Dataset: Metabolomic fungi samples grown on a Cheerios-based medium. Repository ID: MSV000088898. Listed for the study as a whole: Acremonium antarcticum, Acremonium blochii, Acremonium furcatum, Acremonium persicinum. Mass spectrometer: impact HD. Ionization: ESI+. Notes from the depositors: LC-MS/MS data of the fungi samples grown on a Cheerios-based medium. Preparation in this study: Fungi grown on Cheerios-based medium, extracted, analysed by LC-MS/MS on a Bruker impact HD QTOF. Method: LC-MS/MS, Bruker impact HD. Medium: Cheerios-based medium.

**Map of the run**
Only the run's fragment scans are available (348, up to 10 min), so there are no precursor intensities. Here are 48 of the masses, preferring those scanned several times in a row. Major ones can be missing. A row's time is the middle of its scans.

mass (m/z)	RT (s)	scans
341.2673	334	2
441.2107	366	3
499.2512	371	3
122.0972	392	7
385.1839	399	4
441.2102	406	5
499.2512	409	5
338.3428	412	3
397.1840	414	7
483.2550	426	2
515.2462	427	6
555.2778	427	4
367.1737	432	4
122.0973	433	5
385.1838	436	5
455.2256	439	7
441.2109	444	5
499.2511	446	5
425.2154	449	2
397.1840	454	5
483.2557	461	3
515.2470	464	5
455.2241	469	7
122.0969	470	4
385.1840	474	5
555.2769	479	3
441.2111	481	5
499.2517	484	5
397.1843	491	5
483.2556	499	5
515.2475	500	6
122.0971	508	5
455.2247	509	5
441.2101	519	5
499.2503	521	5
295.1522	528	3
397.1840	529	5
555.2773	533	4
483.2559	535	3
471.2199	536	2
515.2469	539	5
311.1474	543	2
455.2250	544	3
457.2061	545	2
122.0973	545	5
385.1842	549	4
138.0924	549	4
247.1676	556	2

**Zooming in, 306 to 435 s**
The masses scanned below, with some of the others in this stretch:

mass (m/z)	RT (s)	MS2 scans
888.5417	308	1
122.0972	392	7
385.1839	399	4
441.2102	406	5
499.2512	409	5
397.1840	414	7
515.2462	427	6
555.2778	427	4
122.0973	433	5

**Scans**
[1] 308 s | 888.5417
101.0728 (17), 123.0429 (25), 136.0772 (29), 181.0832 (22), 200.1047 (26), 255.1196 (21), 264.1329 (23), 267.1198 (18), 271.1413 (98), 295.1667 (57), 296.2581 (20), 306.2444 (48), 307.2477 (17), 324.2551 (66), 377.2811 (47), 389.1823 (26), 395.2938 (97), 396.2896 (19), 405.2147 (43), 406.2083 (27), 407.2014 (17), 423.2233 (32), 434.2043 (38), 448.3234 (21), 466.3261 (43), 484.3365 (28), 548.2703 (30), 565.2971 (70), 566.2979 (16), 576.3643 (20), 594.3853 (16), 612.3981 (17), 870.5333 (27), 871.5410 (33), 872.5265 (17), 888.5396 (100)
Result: Ion C45H74N7O11+, likely [M+H]+ of C45H73N7O11; structure open. Class: Peptidomimetics.
Possible structures for C45H73N7O11 [M+H]+ (probability): CCCCCCCCCCC(C)C1CC(=O)NC(C(C)O)C(=O)NC(C)C(=O)NC(C)C(=O)NC(CCC(N)=O)C(=O)NC(Cc2ccc(O)cc2)C(=O)NC(CC(C)C)C(=O)O1 (0.29); CCCCCCCCCCC(C)C1CC(=O)NC(C(C)O)C(=O)NC(C)C(=O)NC(C)C(=O)NC(CCC(N)=O)C(=O)NC(Cc2ccc(O)cc2)C(=O)NC(C(C)CC)C(=O)O1 (0.05); something else (0.66)
Fragment ions: 888.5396 C45H74N7O11+ precursor; 870.5333 C45H72N7O10+ loss of H2O; 306.2444 C19H32NO2+; 296.2581 C18H34NO2+; 264.1329 C13H18N3O3+

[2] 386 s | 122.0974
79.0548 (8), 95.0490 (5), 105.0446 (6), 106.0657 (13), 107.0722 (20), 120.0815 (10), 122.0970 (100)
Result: Ion C8H12N+, likely [M+H]+ of C8H11N; structure open.
Possible structures for C8H11N [M+H]+ (probability): 2,4,6-Trimethylpyridine, Cc1cc(C)nc(C)c1 (0.38); 2,3,6-trimethylpyridine, Cc1ccc(C)c(C)n1 (0.04); something else (0.58)
Fragment ions: 122.0970 C8H12N+ precursor; 106.0657 C7H8N+ loss of CH4; 79.0548 C6H7+ loss of C2H5N

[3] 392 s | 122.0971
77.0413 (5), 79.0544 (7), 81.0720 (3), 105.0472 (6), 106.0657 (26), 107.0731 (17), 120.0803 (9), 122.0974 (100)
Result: Ion C8H12N+, likely [M+H]+ of C8H11N; structure open. Class: Pyridines and derivatives.
Possible structures for C8H11N [M+H]+ (probability): 2,4,6-Trimethylpyridine, Cc1cc(C)nc(C)c1 (0.38); 2,3,6-trimethylpyridine, Cc1ccc(C)c(C)n1 (0.04); something else (0.58)
Fragment ions: 122.0974 C8H12N+ precursor; 106.0657 C7H8N+ loss of CH4; 79.0544 C6H7+ loss of C2H5N

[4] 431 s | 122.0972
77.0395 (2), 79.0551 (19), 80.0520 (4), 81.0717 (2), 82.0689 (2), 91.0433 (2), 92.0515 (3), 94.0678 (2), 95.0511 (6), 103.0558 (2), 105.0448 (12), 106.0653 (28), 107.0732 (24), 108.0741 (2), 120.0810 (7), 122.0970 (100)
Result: Ion C8H12N+, likely [M+H]+ of C8H11N; structure open. Class: Pyridines and derivatives.
Possible structures for C8H11N [M+H]+ (probability): 2,4,6-Trimethylpyridine, Cc1cc(C)nc(C)c1 (0.38); 2,3,6-trimethylpyridine, Cc1ccc(C)c(C)n1 (0.04); something else (0.58)
Fragment ions: 122.0970 C8H12N+ precursor; 106.0653 C7H8N+ loss of CH4; 79.0551 C6H7+ loss of C2H5N; 77.0395 C6H5+ loss of C2H7N

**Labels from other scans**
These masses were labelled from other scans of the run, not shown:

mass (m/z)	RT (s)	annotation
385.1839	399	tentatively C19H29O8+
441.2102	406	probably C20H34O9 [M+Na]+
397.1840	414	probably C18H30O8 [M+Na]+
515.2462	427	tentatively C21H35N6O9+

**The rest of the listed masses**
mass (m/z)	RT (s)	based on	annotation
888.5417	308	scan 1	probably C45H73N7O11 [M+H]+
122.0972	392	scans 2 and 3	probably C8H11N [M+H]+
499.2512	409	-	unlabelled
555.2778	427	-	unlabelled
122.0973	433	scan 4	probably C8H11N [M+H]+